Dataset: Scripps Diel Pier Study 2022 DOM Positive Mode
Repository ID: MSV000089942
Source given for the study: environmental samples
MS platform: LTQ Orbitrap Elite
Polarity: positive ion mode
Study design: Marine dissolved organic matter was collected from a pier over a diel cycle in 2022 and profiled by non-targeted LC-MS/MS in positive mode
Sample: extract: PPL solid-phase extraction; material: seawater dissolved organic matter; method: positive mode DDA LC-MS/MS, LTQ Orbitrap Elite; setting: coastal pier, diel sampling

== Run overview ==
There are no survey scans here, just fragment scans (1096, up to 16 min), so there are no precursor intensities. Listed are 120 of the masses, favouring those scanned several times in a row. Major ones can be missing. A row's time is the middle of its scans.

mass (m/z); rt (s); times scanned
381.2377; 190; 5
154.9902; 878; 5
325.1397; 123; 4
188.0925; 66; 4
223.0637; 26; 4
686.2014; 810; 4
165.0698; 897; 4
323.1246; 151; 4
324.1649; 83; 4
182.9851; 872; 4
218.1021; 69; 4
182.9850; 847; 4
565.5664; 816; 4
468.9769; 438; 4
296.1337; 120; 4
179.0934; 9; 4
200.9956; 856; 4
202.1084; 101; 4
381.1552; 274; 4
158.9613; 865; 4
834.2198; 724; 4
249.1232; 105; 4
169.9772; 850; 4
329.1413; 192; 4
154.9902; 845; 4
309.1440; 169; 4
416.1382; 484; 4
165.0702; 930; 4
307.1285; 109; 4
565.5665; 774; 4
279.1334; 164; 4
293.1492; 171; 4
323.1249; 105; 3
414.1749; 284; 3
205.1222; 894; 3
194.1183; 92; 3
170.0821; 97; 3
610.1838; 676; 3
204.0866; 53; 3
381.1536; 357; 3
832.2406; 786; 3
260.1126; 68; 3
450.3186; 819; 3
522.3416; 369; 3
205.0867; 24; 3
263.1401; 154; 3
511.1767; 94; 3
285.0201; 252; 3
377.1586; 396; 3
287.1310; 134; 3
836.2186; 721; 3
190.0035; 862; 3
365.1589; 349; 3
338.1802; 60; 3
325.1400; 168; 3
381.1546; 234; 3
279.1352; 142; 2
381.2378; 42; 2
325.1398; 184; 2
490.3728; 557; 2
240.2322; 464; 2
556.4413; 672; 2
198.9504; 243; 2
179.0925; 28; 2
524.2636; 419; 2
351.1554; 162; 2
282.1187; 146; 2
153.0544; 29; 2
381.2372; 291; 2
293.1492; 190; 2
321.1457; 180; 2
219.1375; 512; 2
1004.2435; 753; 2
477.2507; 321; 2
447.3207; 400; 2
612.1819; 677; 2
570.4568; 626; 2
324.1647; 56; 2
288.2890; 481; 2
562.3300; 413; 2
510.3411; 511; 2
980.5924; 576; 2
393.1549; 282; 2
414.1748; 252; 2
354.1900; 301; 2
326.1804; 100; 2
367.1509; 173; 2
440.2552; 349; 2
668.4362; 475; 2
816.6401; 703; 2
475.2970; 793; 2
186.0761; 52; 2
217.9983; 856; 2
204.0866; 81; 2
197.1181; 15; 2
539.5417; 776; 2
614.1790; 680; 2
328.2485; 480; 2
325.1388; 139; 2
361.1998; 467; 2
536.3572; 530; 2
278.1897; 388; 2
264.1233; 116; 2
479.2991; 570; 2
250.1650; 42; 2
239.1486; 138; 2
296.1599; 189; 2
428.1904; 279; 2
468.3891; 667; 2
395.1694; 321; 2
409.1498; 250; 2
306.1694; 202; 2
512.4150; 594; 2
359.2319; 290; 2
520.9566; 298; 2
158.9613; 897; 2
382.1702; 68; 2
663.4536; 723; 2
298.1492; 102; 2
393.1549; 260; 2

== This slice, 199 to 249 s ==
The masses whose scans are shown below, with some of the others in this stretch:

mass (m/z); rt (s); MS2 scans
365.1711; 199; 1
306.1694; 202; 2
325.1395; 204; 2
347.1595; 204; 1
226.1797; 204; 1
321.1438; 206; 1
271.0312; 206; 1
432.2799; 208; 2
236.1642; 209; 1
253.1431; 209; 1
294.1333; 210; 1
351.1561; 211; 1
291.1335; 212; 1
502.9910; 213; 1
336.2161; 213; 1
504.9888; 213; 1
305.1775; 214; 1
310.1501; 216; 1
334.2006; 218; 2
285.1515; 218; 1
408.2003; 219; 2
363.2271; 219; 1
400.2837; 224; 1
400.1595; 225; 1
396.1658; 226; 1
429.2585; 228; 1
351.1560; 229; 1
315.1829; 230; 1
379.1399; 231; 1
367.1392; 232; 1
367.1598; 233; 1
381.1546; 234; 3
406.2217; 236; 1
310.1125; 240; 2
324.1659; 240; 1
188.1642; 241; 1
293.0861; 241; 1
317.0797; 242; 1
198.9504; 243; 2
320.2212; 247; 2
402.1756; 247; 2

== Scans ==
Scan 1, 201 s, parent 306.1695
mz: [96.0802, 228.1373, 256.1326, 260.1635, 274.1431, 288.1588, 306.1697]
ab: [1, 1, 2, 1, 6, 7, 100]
Ion C17H24NO4+, likely [M+H]+ of C17H23NO4; structure open.
Structure candidates for C17H23NO4 [M+H]+, most likely first: COC1CC=C2CCN3CCCC4(O)COC(=O)C=C4C23C1 21% | COC1CC=C2CCN3CCCC4(CO)OC(=O)C=C4C23C1 6% | CCC1=CC2CC3(OC(=O)C=C13)C1CCC(C(OC)OC)N21 4% | COC(=O)CCC1CC2=CC(=O)OC23CC1N1CCCCC13 (in silico) 3% | other 66%
Fragment ions: 96.0802 C6H10N+ | 228.1373 C15H18NO+ (C2H6O3 lost) | 256.1326 C16H18NO2+ | 260.1635 C16H22NO2+ (CH2O2 lost) | 274.1431 C16H20NO3+ (CH4O lost) | 288.1588 C17H22NO3+ (H2O lost) | 306.1697 C17H24NO4+ (precursor)

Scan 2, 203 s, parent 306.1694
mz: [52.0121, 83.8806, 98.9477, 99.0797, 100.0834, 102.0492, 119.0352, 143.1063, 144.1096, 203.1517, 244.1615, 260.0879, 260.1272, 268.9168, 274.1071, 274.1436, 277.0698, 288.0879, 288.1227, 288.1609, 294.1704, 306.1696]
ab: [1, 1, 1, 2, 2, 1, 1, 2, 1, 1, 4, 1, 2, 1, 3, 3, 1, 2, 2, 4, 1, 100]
Best ion formula, uncertain: C17H24NO4+.

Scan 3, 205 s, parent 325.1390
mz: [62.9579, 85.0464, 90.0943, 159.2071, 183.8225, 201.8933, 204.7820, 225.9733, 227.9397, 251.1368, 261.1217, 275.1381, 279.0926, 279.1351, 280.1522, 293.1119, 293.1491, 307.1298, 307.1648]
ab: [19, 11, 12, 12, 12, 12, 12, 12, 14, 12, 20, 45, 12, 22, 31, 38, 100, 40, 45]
Best ion formula, uncertain: C15H21N2O6+.

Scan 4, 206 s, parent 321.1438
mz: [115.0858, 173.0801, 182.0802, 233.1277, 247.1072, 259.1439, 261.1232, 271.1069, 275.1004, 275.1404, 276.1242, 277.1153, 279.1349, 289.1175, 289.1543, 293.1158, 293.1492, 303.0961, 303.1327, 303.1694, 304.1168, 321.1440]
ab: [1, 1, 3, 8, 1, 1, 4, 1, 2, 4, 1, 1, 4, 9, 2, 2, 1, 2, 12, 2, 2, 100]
The ion is C16H21N2O5+.
Fragment ions: 115.0858 C5H11N2O+ | 173.0801 C8H13O4+ (C8H8N2O lost) | 182.0802 C9H12NO3+ (C7H9NO2 lost) | 233.1277 C13H17N2O2+ (C3H4O3 lost) | 247.1072 C13H15N2O3+ (C3H6O2 lost) | 259.1439 C15H19N2O2+ (CH2O3 lost) | 261.1232 C14H17N2O3+ (C2H4O2 lost) | 271.1069 C15H15N2O3+ | 275.1004 C14H15N2O4+ (C2H6O lost) | 289.1175 C15H17N2O4+ (CH4O lost) | 293.1492 C15H21N2O4+ (CO lost) | 303.1327 C16H19N2O4+ (H2O lost) | 304.1168 C16H18NO5+ (NH3 lost) | 321.1440 C16H21N2O5+ (precursor)

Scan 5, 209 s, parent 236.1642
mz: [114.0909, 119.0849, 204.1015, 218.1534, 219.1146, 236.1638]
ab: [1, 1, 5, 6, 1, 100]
The ion is C14H22NO2+.
Fragment ions: 114.0909 C6H12NO+ (C8H10O lost) | 119.0849 C9H11+ (C5H11NO2 lost) | 218.1534 C14H20NO+ (H2O lost) | 236.1638 C14H22NO2+ (precursor)

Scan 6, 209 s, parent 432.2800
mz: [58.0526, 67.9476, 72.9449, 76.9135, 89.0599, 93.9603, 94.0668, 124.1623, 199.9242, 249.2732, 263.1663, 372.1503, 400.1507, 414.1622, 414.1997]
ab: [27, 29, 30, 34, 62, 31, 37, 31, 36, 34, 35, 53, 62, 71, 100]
The ion is C18H42NO10+. A better scan would help confirm this.

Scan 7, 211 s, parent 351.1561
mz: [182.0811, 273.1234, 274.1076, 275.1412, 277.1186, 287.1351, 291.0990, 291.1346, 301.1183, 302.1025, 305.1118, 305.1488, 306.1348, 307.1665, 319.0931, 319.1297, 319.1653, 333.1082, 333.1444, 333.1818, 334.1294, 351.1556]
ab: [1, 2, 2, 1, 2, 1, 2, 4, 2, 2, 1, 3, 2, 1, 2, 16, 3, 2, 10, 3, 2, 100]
Likely metal adduct ion.

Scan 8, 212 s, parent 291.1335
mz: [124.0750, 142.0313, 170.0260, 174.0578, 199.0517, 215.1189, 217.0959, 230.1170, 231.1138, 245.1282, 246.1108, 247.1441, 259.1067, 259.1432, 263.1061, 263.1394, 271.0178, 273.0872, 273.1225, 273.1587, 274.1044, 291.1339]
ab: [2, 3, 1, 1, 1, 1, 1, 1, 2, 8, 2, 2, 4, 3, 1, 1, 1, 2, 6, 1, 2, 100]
The ion is C15H19N2O4+.
Fragment ions: 124.0750 C7H10NO+ (C8H9NO3 lost) | 217.0959 C12H13N2O2+ (C3H6O2 lost) | 230.1170 C14H16NO2+ (CH3NO2 lost) | 245.1282 C14H17N2O2+ (CH2O2 lost) | 246.1108 C14H16NO3+ (CH3NO lost) | 247.1441 C14H19N2O2+ (CO2 lost) | 259.1067 C14H15N2O3+ (CH4O lost) | 273.1225 C15H17N2O3+ (H2O lost) | 291.1339 C15H19N2O4+ (precursor)

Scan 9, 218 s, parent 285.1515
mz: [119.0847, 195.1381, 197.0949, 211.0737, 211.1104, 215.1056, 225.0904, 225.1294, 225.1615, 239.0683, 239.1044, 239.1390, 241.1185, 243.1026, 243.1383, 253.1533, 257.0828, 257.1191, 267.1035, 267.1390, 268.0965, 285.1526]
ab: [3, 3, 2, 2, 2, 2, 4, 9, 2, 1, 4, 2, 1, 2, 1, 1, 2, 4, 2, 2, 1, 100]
Neutral losses: C2H4 to 257.1191, C2H4O2 to 225.1294. By mass alone: 119.0847 C9H11+. Formula: undetermined. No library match.

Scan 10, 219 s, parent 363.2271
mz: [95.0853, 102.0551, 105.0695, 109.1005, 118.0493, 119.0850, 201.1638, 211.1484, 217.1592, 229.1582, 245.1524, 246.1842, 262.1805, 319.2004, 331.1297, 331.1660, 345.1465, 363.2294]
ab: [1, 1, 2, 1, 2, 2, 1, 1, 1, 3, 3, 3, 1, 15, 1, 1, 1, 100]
Candidate ion formulas, none certain: C20H31N2O4+ 0.82. Top candidate: [M+H]+ of C20H30N2O4. Assuming C20H31N2O4+: peaks explained: 319.2004 C18H27N2O3+, 246.1842 C16H24NO+, 245.1524 C16H21O2+, 229.1582 C16H21O+, 201.1638 C15H21+, 119.0850 C9H11+, 118.0493 C4H8NO3+, 109.1005 C8H13+, 105.0695 C8H9+, 102.0551 C4H8NO2+, 95.0853 C7H11+. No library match.

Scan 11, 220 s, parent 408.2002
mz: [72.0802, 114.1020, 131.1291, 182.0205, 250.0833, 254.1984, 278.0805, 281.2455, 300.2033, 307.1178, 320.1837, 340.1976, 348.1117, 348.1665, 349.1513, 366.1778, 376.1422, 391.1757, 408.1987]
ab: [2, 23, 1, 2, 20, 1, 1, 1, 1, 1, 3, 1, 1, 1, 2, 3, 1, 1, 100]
By mass alone: 114.1020 C5H12N3+, 72.0802 C4H10N+. Candidate ion formulas, none certain: C20H27N5NaO3+ 0.12. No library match.

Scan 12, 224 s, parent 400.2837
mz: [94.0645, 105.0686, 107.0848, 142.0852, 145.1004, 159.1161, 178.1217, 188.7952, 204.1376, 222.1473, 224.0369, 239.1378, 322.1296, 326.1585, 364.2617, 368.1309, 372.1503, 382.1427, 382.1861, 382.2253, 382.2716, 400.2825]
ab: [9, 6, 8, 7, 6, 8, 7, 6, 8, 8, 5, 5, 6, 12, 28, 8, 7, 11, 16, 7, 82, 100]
The ion is C25H38NO3+.
Fragment ions: 94.0645 C6H8N+ | 105.0686 C8H9+ | 107.0848 C8H11+ | 142.0852 C7H12NO2+ | 145.1004 C11H13+ | 159.1161 C12H15+ | 178.1217 C11H16NO+ | 204.1376 C13H18NO+ (C12H20O2 lost) | 222.1473 C13H20NO2+ (C12H18O lost) | 364.2617 C25H34NO+ (2 H2O lost) | 382.2716 C25H36NO2+ (H2O lost) | 400.2825 C25H38NO3+ (precursor)

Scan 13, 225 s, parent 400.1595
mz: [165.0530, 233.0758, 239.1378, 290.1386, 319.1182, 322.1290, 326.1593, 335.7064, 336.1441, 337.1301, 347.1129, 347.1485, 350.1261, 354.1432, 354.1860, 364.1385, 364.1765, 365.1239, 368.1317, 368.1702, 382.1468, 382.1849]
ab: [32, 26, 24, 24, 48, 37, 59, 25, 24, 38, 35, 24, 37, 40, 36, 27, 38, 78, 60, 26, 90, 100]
Best ion formula, uncertain: C18H26NO9+.

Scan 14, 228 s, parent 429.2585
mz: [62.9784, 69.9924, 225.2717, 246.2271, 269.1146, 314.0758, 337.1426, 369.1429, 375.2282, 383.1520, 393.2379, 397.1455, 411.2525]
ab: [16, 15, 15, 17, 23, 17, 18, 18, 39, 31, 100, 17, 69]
The ion is C21H37N2O7+. A better scan would help confirm this.

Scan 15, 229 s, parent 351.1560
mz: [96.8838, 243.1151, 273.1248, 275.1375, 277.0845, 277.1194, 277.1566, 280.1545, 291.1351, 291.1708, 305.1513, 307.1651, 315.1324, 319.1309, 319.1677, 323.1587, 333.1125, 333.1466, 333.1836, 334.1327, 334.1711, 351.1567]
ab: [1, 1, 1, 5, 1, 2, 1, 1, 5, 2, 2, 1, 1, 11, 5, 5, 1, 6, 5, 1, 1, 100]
Likely metal adduct ion.

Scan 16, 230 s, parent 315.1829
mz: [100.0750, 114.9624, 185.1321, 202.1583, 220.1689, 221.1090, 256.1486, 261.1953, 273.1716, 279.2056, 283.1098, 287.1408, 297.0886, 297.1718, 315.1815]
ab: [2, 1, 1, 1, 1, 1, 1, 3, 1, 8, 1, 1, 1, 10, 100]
Neutral losses: H2O to 297.1718, HCl to 279.2056. Candidate ion formulas, none certain: C16H28ClN2O2+ 0.16. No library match.

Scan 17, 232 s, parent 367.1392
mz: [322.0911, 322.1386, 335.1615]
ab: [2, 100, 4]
Candidate ion formulas, none certain: C18H23O8+ 0.14. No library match.

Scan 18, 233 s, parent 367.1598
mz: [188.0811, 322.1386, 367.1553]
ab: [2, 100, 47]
Best ion formula, uncertain: C16H23N4O6+.
Fragment ions: 322.1386 C15H20N3O5+ (CH3NO lost) | 367.1553 C16H23N4O6+ (precursor)

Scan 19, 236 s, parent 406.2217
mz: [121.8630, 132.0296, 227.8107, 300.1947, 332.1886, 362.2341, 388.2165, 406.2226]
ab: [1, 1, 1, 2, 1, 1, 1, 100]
Ion C22H32NO6+, likely [M+H]+ of C22H31NO6; structure open.

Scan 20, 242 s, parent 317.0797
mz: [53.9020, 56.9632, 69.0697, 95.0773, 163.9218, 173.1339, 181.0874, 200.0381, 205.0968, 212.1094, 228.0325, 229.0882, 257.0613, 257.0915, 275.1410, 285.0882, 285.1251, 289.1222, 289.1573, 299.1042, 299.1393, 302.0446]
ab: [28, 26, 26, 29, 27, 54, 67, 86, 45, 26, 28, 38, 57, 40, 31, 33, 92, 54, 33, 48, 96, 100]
By mass alone: 69.0697 C5H9+. Formula: undetermined. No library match.

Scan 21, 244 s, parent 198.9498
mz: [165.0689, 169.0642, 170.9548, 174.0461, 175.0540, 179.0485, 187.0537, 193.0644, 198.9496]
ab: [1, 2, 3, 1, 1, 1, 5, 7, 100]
The ion is C6H4BrN2O+. Another ion of the same compound would help confirm this.

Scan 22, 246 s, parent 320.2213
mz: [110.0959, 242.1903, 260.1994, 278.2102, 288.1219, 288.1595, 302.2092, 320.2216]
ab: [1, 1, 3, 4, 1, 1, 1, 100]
The ion is C19H30NO3+.
Fragment ions: 110.0959 C7H12N+ | 242.1903 C17H24N+ (C2H6O3 lost) | 260.1994 C17H26NO+ (C2H4O2 lost) | 278.2102 C17H28NO2+ (C2H2O lost) | 302.2092 C19H28NO2+ (H2O lost) | 320.2216 C19H30NO3+ (precursor)

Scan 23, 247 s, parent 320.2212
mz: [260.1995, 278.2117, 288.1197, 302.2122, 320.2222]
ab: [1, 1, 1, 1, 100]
The ion is C19H30NO3+. A better scan would help confirm this.

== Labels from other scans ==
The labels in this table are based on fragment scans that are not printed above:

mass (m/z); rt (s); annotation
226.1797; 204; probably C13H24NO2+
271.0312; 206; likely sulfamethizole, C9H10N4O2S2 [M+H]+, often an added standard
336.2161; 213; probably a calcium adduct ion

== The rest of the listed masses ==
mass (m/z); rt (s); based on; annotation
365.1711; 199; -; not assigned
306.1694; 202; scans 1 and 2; probably C17H23NO4 [M+H]+
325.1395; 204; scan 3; tentatively C15H21N2O6+
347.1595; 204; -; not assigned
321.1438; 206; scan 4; C16H21N2O5+
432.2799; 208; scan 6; probably C18H42NO10+
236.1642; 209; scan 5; C14H22NO2+
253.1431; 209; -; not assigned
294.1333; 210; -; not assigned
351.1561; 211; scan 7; probably a metal adduct ion
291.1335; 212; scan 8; C15H19N2O4+
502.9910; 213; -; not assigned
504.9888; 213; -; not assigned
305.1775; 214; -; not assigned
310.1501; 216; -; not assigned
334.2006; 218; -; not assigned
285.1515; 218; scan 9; not assigned
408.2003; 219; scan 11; not assigned
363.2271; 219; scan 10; not assigned
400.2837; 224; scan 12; C25H38NO3+
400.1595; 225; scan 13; tentatively C18H26NO9+
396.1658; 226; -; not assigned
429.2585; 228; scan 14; probably C21H37N2O7+
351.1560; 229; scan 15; probably a metal adduct ion
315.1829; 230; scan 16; not assigned
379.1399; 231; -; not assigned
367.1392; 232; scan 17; not assigned
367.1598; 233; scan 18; tentatively C16H23N4O6+
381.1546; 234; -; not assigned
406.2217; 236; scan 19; probably C22H31NO6 [M+H]+
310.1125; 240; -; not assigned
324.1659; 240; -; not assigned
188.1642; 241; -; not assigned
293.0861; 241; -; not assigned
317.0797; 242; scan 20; not assigned
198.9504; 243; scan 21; probably C6H4BrN2O+
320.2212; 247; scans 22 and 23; C19H30NO3+
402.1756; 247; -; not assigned